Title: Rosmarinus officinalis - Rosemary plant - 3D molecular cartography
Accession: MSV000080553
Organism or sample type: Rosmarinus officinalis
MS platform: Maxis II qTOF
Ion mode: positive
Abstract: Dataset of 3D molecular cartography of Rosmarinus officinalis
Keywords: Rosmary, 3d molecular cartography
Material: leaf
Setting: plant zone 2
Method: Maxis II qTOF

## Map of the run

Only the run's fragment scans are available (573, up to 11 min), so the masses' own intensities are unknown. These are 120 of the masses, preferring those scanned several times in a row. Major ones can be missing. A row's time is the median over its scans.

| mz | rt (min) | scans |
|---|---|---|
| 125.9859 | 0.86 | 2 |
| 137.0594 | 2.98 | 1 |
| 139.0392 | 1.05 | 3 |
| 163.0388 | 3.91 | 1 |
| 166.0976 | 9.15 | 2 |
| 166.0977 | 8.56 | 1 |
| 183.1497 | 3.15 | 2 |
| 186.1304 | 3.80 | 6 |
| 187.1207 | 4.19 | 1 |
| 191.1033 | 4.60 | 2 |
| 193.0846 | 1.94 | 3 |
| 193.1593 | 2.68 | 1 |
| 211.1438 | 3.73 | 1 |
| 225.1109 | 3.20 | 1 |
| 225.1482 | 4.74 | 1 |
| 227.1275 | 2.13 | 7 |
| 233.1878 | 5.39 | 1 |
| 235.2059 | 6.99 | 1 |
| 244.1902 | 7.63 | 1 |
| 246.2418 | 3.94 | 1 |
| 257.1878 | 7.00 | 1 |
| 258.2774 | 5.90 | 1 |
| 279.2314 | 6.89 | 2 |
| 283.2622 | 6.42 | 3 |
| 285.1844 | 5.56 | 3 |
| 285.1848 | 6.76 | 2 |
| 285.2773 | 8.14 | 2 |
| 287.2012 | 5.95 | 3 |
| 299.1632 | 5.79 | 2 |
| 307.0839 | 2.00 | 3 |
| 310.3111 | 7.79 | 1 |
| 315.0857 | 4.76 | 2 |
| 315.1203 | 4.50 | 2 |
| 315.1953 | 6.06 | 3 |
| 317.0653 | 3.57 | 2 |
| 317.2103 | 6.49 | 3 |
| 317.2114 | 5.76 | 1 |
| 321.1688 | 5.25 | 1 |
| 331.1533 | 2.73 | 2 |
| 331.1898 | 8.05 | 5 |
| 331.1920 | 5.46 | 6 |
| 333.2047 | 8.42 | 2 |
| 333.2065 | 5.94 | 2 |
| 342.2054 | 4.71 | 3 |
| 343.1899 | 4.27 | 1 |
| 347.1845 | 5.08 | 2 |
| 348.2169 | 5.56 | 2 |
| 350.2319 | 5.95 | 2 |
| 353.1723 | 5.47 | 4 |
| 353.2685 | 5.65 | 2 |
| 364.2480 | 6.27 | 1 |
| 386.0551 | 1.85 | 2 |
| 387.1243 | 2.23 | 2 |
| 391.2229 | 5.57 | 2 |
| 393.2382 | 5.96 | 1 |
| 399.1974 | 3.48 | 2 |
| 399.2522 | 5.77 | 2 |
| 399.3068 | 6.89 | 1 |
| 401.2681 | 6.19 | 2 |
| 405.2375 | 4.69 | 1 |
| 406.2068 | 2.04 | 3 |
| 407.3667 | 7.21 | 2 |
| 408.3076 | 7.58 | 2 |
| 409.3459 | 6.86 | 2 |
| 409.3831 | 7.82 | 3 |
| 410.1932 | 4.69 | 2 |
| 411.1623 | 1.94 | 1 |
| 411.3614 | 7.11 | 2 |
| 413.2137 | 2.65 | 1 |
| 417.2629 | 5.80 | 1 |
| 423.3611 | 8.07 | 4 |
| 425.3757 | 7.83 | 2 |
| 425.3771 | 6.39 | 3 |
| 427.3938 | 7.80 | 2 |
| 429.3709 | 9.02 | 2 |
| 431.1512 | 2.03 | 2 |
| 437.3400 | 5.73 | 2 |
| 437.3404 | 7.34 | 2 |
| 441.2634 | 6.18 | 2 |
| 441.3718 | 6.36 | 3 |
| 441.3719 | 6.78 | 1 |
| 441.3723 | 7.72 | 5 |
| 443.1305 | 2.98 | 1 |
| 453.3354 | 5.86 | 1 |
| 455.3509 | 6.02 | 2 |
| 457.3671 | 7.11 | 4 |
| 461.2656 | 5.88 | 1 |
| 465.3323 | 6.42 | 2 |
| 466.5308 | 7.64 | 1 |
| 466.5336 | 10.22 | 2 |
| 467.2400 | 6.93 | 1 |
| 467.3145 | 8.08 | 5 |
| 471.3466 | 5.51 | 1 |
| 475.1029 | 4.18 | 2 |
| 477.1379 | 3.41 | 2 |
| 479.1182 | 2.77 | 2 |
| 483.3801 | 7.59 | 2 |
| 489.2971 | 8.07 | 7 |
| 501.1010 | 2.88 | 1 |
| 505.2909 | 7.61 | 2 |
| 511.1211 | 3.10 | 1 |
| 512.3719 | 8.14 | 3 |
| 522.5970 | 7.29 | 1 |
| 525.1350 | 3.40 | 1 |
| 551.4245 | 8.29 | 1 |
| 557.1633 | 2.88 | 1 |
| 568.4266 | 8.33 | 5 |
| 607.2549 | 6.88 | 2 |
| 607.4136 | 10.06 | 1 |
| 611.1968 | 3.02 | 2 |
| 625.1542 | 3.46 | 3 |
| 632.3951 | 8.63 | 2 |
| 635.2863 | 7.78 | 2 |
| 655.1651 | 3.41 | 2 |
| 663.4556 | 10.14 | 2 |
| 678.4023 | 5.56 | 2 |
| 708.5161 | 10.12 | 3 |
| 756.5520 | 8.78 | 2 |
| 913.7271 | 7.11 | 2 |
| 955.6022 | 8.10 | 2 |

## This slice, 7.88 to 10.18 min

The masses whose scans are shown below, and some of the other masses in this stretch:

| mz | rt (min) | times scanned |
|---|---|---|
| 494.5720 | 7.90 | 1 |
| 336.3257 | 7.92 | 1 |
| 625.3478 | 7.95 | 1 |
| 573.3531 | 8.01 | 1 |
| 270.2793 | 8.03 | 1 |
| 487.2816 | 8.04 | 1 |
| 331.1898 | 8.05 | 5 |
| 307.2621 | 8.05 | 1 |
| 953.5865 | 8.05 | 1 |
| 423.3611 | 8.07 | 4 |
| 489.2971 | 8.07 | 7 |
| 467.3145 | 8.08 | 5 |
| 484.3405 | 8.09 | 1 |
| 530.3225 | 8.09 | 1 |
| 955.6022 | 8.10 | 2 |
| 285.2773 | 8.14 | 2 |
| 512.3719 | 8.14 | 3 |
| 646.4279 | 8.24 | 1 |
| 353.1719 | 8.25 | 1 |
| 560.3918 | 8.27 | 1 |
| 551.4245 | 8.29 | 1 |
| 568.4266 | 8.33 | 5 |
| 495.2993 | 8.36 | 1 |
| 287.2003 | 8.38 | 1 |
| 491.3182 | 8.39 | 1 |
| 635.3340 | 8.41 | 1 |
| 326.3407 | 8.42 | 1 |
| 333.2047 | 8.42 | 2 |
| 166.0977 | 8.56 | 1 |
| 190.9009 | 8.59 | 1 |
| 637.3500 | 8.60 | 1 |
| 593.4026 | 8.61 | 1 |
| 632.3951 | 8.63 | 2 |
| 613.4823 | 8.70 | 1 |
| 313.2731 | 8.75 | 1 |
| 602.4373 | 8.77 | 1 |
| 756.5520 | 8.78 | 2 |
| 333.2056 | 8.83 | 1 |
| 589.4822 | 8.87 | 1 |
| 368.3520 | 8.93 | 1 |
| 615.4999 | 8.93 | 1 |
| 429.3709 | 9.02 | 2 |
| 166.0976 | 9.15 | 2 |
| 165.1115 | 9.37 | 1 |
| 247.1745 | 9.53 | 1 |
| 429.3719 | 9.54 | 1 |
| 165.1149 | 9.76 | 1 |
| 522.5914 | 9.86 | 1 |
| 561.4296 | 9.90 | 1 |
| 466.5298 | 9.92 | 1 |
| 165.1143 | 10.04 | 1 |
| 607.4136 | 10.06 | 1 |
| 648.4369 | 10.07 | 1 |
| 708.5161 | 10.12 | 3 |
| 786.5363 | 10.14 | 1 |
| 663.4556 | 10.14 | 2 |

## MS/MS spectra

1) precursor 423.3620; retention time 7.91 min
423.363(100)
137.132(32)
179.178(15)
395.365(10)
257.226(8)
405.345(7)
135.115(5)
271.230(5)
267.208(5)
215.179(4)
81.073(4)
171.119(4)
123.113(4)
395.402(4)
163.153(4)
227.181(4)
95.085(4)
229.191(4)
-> Composition C30H47O+; not identified further.
Peaks: 423.363 = C30H47O+ precursor; 395.365 = C29H47+ loss of CO; 267.208 = C20H27+; 257.226 = C19H29+; 215.179 = C16H23+; 179.178 = C13H23+; 137.132 = C10H17+; 135.115 = C10H15+; 95.085 = C7H11+

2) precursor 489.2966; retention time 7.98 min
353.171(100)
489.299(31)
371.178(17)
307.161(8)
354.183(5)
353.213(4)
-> C30H42NaO4+; most likely C30H42O4 as [M+Na]+. No structure assigned. Another ion of the same compound would help confirm this.

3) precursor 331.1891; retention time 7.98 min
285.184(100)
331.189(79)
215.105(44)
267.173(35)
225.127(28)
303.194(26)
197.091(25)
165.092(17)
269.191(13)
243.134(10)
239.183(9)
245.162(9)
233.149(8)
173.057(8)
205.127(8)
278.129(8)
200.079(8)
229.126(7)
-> [M+H]+ of C20H26O4; a weak lead is Carnosol, CC(C)c1cc2c(c(O)c1O)C13CCCC(C)(C)C1CC2OC3=O or something close to it. Class: Prenol lipids.
Peaks: 331.189 = C20H27O4+ precursor; 303.194 = C19H27O3+ loss of CO; 285.184 = C19H25O2+ loss of CH2O2; 269.191 = C19H25O+ loss of CH2O3; 267.173 = C19H23O+ loss of CH2O2 + H2O; 225.127 = C16H17O+; 215.105 = C14H15O2+
Chance of each structure for C20H26O4 [M+H]+: 0.36 Carnosol, CC(C)c1cc2c(c(O)c1O)C13CCCC(C)(C)C1CC2OC3=O; 0.06 CC(C)c1cc(O)c2c(c1O)C1CC3C(C)(C)CCCC23C(=O)O1; 0.58 other

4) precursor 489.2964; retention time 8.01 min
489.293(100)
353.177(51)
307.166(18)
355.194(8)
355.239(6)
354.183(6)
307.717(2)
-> C30H42NaO4+; most likely C30H42O4 as [M+Na]+. No structure assigned. Another ion of the same compound would help confirm this.
Peaks: 489.293 = C30H42NaO4+ precursor; 353.177 = C22H25O4+

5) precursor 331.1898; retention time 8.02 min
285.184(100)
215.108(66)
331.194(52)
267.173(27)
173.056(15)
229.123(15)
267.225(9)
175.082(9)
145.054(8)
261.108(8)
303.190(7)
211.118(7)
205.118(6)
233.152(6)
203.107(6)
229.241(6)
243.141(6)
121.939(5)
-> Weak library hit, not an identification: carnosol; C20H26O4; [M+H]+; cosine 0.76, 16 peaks. No formula scored well. Mass differences fit CH2O2 to 285.184, CH2O2 + H2O to 267.173.

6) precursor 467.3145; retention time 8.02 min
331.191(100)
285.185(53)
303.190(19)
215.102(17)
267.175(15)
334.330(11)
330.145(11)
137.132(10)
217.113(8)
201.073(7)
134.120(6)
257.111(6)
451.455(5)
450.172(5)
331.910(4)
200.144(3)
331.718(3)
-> Elutes with scan 2, and together they fit one molecule, C30H42O4, as [M+Na]+ there and [M+H]+ here. So this ion is probably C30H43O4+.
Peaks: 331.191 = C20H27O4+; 285.185 = C19H25O2+; 267.175 = C19H23O+; 137.132 = C10H17+

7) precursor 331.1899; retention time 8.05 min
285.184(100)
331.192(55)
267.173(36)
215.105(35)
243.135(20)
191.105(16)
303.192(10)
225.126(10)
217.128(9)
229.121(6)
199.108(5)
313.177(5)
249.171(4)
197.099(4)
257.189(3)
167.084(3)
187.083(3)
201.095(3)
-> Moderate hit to carnosol, CC(C)c1cc2c(c(O)c1O)C13CCCC(C)(C)C1CC2OC3=O; C20H26O4 as [M+H]+. The formula is firmer than the structure. Belongs to Lipids and lipid-like molecules / Prenol lipids.
Peaks: 331.192 = C20H27O4+ precursor; 313.177 = C20H25O3+ loss of H2O; 303.192 = C19H27O3+ loss of CO; 285.184 = C19H25O2+ loss of CH2O2; 267.173 = C19H23O+ loss of CH2O2 + H2O; 257.189 = C18H25O+ loss of C2H2O3; 243.135 = C16H19O2+ loss of C4H8O2; 229.121 = C15H17O2+; 225.126 = C16H17O+; 215.105 = C14H15O2+; 191.105 = C12H15O2+

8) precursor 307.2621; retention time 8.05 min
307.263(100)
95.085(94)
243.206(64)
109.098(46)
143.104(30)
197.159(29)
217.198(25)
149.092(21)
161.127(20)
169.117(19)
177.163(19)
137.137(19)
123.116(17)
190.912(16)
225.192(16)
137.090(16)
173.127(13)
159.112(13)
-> Tentatively the lipid FA 18:3 ethyl ester (C20H34O2, [M+H]+). Some main peaks are unassigned, so the spectrum may be mixed.

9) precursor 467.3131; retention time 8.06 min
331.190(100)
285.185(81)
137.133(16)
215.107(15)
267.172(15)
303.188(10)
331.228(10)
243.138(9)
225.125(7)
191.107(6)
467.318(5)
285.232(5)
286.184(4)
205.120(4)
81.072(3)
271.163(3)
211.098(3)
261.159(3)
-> Elutes with scan 2, and the two masses fit one molecule, C30H42O4, as [M+Na]+ there and [M+H]+ here. That would make the ion C30H43O4+.
Peaks: 467.318 = C30H43O4+ precursor; 331.228 = C21H31O3+; 331.190 = C20H27O4+; 285.185 = C19H25O2+; 267.172 = C19H23O+; 243.138 = C16H19O2+; 225.125 = C16H17O+; 215.107 = C14H15O2+; 191.107 = C12H15O2+; 137.133 = C10H17+

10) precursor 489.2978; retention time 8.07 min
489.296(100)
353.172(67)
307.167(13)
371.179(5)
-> C30H42NaO4+; most likely C30H42O4 as [M+Na]+. No structure assigned. Another ion of the same compound would help confirm this.

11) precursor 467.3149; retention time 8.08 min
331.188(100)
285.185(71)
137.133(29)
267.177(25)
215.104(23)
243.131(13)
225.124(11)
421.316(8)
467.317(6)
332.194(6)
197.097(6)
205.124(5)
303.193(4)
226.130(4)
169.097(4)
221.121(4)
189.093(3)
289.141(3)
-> Elutes with scan 2, and the two masses fit one molecule, C30H42O4, as [M+Na]+ there and [M+H]+ here. That would make the ion C30H43O4+.
Peaks: 467.317 = C30H43O4+ precursor; 331.188 = C20H27O4+; 303.193 = C19H27O3+; 285.185 = C19H25O2+; 197.097 = C14H13O+; 137.133 = C10H17+

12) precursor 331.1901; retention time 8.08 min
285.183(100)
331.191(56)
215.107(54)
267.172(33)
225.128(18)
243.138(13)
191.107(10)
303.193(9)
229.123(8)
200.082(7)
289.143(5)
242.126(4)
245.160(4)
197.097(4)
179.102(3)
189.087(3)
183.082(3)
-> [M+H]+ of C20H26O4. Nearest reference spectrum carnosol, c12c(cc(C(C)C)c(O)c1O)C1CC3C(C)(C)CCCC23C(=O)O1; the fit is partial, so an isomer is as likely. (Lipids and lipid-like molecules > Prenol lipids).
Peaks: 331.191 = C20H27O4+ precursor; 303.193 = C19H27O3+ loss of CO; 289.143 = C17H21O4+ loss of C3H6; 285.183 = C19H25O2+ loss of CH2O2; 267.172 = C19H23O+ loss of CH2O2 + H2O; 243.138 = C16H19O2+ loss of C4H8O2; 229.123 = C15H17O2+; 225.128 = C16H17O+; 215.107 = C14H15O2+; 197.097 = C14H13O+; 191.107 = C12H15O2+

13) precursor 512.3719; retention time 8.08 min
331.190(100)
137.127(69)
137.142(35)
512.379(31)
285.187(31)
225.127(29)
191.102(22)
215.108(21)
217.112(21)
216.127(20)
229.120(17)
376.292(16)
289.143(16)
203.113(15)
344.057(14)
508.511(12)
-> Ion formula probably C32H50NO4+. This scan alone may not settle the call.
Peaks: 331.190 = C20H27O4+; 289.143 = C17H21O4+; 285.187 = C19H25O2+; 229.120 = C15H17O2+; 225.127 = C16H17O+; 215.108 = C14H15O2+

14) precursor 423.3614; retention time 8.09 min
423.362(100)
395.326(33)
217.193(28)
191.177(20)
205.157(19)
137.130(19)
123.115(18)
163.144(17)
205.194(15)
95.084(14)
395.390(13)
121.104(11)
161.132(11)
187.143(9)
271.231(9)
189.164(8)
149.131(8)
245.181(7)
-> Ion formula probably C30H47O+.
Peaks: 423.362 = C30H47O+ precursor; 395.326 = C28H43O+ loss of C2H4; 217.193 = C16H25+; 205.194 = C15H25+; 205.157 = C14H21O+; 191.177 = C14H23+; 189.164 = C14H21+; 161.132 = C12H17+; 149.131 = C11H17+; 123.115 = C9H15+; 95.084 = C7H11+

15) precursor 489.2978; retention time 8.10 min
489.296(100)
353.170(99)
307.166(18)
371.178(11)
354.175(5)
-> C30H42NaO4+; most likely C30H42O4 as [M+Na]+. No structure assigned. Another ion of the same compound would help confirm this.
Peaks: 489.296 = C30H42NaO4+ precursor; 353.170 = C20H26NaO4+

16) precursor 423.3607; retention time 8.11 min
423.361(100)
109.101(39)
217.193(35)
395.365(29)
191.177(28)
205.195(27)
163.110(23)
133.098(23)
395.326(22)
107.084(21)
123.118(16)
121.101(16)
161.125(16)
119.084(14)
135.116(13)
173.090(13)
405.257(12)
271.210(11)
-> Ion formula probably C30H47O+.

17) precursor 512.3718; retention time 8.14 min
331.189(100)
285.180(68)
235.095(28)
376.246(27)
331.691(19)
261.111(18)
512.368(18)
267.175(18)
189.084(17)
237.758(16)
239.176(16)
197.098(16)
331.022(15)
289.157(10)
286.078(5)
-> Ion formula probably C32H50NO4+. This scan alone may not settle the call.
Peaks: 512.368 = C32H50NO4+ precursor; 376.246 = C22H34NO4+; 331.189 = C20H27O4+; 267.175 = C19H23O+; 261.111 = C15H17O4+; 235.095 = C13H15O4+

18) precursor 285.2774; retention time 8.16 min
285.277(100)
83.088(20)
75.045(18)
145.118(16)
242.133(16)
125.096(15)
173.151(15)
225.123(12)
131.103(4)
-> Ion formula probably C18H37O2+. This scan alone may not settle the call.

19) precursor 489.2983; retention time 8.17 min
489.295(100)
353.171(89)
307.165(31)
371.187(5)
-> C30H42NaO4+; most likely C30H42O4 as [M+Na]+. No structure assigned. Another ion of the same compound would help confirm this.
Peaks: 489.295 = C30H42NaO4+ precursor; 307.165 = C19H24NaO2+

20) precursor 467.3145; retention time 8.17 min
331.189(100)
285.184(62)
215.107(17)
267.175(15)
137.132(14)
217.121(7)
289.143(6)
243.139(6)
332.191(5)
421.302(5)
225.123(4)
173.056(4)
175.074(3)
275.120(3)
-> Appears at about the same time as scan 2, and the two masses fit one molecule, C30H42O4, as [M+Na]+ there and [M+H]+ here. So this ion is probably C30H43O4+.
Peaks: 331.189 = C20H27O4+; 289.143 = C17H21O4+; 285.184 = C19H25O2+; 267.175 = C19H23O+; 243.139 = C16H19O2+; 217.121 = C14H17O2+; 215.107 = C14H15O2+; 137.132 = C10H17+

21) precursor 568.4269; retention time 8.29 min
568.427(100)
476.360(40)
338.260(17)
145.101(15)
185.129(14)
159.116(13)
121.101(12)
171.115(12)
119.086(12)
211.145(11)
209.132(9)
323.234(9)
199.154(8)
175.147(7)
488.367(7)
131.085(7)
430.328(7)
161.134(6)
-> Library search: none. No formula scored well. Small ions: 145.101 C11H13+, 131.085 C10H11+, 121.101 C9H13+.

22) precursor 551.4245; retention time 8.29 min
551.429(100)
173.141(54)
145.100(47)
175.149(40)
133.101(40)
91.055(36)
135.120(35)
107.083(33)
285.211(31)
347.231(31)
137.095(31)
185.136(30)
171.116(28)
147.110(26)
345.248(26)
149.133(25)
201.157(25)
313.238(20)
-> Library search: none. No formula scored well. Small ions: 149.133 C11H17+, 133.101 C10H13+, 91.055 C7H7+.

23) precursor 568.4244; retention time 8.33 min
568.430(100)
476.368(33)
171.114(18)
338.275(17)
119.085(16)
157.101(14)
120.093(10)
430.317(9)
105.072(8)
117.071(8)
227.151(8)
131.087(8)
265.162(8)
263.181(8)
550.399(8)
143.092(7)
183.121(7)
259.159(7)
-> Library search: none. No formula scored well. Small ions: 157.101 C12H13+, 119.085 C9H11+.

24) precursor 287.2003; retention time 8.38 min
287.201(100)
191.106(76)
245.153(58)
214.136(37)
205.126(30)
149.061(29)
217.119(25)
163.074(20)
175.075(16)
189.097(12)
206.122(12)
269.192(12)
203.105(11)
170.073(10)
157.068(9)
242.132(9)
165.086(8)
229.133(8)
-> Composition C19H27O2+; not identified further. Class: Prenol lipids. May be an in-source fragment.
Peaks: 287.201 = C19H27O2+ precursor; 269.192 = C19H25O+ loss of H2O; 245.153 = C16H21O2+ loss of C3H6; 203.105 = C13H15O2+ loss of C6H12; 191.106 = C12H15O2+ loss of C7H12; 175.075 = C11H11O2+; 163.074 = C10H11O2+; 149.061 = C9H9O2+

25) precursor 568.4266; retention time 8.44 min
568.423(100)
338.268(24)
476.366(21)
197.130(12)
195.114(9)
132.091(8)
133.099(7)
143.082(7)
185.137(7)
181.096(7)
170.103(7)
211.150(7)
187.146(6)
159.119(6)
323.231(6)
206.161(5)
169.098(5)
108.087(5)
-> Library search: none. No formula scored well.

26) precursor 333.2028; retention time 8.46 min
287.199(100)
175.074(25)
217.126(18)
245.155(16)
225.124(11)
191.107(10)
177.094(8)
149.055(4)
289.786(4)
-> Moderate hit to Carnosic acid, C12CCc3cc(C(C)C)c(O)c(O)c3C1(C(=O)O)CCCC2(C)C; C20H28O4 as [M+H]+. The formula is firmer than the structure. Belongs to Prenol lipids.
Peaks: 287.199 = C19H27O2+ loss of CH2O2; 245.155 = C16H21O2+ loss of C4H8O2; 191.107 = C12H15O2+; 175.074 = C11H11O2+

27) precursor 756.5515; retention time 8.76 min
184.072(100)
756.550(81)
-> Ion formula probably C42H79NO8P+. Class: Glycerophospholipids. This scan alone may not settle the call.
Peaks: 756.550 = C42H79NO8P+ precursor; 184.072 = C5H15NO4P+

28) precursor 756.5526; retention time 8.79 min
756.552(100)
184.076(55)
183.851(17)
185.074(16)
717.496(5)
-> C42H79NO8P+; most likely C42H78NO8P as [M+H]+. No structure assigned. Class: Glycerophospholipids.
Peaks: 756.552 = C42H79NO8P+ precursor; 184.076 = C12H10NO+

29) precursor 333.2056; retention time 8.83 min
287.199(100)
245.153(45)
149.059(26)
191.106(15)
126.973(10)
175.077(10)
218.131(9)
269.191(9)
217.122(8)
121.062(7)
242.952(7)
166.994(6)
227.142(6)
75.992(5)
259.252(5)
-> C20H28O4, [M+H]+: Carnosic acid or an isomer (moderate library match). CC(C)c1cc2c(c(O)c1O)C1(C(=O)O)CCCC(C)(C)C1CC2. Belongs to Prenol lipids.
Peaks: 287.199 = C19H27O2+ loss of CH2O2; 269.191 = C19H25O+ loss of CH2O2 + H2O; 245.153 = C16H21O2+ loss of C4H8O2; 217.122 = C14H17O2+; 191.106 = C12H15O2+; 149.059 = C9H9O2+

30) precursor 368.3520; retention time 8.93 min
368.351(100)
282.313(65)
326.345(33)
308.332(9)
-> Composition C23H46NO2+; not identified further.
Peaks: 368.351 = C23H46NO2+ precursor; 308.332 = C21H42N+ loss of C2H4O2; 282.313 = C19H40N+ loss of C4H6O2

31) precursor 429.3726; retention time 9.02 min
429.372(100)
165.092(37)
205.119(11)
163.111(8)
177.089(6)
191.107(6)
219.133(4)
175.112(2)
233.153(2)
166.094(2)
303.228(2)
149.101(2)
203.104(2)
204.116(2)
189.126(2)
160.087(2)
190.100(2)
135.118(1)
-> Composition C29H49O2+; not identified further. Class: Prenol lipids.
Peaks: 429.372 = C29H49O2+ precursor; 303.228 = C20H31O2+; 233.153 = C15H21O2+; 191.107 = C12H15O2+; 189.126 = C13H17O+; 177.089 = C11H13O2+; 175.112 = C12H15O+; 165.092 = C10H13O2+; 163.111 = C11H15O+
Chance of each structure for C29H48O2 [M+H]+: 0.26 Cc1c(C)c2c(c(C)c1O)CCC(C)(C=CCC(C)CCCC(C)CCCC(C)C)O2; 0.74 other

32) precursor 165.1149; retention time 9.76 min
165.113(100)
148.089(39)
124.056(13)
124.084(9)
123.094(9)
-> Ion formula probably C8H13N4+. This scan alone may not settle the call.

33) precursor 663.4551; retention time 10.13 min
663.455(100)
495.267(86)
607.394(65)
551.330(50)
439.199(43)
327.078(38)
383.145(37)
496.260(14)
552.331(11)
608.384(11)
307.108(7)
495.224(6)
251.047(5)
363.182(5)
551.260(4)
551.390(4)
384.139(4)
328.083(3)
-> Level 3: C42H63O4P | [M+H]+ | Tris(2,4-di-tert-butylphenyl)phosphate or isomer | CC(C)(C)c1ccc(OP(=O)(Oc2ccc(C(C)(C)C)cc2C(C)(C)C)Oc2ccc(C(C)(C)C)cc2C(C)(C)C)c(C(C)(C)C)c1. Class: Organic acids and derivatives > Organic phosphoric acids and derivatives.
Peaks: 663.455 = C42H64O4P+ precursor; 607.394 = C38H56O4P+ loss of C4H8; 551.330 = C34H48O4P+; 495.267 = C30H40O4P+

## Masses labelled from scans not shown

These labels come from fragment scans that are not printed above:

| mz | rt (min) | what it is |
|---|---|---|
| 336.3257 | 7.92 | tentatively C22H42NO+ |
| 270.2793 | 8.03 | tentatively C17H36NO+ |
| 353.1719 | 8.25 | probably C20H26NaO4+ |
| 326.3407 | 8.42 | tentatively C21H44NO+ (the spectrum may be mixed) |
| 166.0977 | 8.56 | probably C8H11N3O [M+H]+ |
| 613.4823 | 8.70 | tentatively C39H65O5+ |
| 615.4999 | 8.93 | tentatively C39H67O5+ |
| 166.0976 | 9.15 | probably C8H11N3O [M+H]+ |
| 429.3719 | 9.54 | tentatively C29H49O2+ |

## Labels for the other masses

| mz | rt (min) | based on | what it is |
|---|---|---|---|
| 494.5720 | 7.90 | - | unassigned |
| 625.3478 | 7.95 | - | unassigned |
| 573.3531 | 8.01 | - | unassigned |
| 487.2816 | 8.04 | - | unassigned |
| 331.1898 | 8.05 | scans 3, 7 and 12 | tentatively Carnosol or an isomer, C20H26O4 [M+H]+ |
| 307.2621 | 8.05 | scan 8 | tentatively FA 18:3 ethyl ester, C20H34O2 [M+H]+ (the spectrum may be mixed) |
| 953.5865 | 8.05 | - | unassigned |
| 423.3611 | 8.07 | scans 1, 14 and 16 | C30H47O+ |
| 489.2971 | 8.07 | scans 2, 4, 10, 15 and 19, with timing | probably [M+Na]+ of the molecule that gives 467.3145 (C30H42O4) |
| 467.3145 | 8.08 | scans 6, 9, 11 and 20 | probably C30H42O4 [M+H]+ |
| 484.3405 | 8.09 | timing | probably [M+NH4]+ of the molecule that gives 467.3145 (C30H42O4) |
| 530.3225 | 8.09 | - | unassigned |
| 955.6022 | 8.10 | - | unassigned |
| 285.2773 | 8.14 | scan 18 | tentatively C18H37O2+ |
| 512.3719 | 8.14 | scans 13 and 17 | tentatively C32H50NO4+ |
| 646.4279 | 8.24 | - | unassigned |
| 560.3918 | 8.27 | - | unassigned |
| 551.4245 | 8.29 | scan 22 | unassigned |
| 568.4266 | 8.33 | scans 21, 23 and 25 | unassigned |
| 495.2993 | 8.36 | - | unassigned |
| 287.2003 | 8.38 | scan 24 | C19H27O2+ |
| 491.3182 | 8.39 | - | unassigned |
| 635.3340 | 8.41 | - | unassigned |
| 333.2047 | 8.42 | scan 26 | tentatively Carnosic acid or an isomer, C20H28O4 [M+H]+ |
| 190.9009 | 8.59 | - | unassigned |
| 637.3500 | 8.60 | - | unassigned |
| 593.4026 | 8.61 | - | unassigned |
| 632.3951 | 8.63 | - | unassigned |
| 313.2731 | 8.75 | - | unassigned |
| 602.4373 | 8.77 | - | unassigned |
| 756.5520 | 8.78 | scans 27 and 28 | probably C42H78NO8P [M+H]+ |
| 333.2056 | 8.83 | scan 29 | tentatively Carnosic acid or an isomer, C20H28O4 [M+H]+ |
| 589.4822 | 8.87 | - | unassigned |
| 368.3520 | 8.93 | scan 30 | C23H46NO2+ |
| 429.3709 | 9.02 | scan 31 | C29H49O2+ |
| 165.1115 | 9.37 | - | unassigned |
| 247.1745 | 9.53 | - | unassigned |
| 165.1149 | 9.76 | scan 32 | tentatively C8H13N4+ |
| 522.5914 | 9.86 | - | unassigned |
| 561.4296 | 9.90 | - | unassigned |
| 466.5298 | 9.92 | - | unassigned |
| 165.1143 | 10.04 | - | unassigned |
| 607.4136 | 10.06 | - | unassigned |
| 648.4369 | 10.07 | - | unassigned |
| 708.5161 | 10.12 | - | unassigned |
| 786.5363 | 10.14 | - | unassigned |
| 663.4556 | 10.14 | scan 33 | tentatively Tris(2,4-di-tert-butylphenyl)phosphate or an isomer, C42H63O4P [M+H]+, usually a lab contaminant |

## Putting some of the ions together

- At 8.08 min, 3 masses probably come from one molecule, C30H42O4: 467.3145 [M+H]+, 489.2971 [M+Na]+ and 484.3405 [M+NH4]+.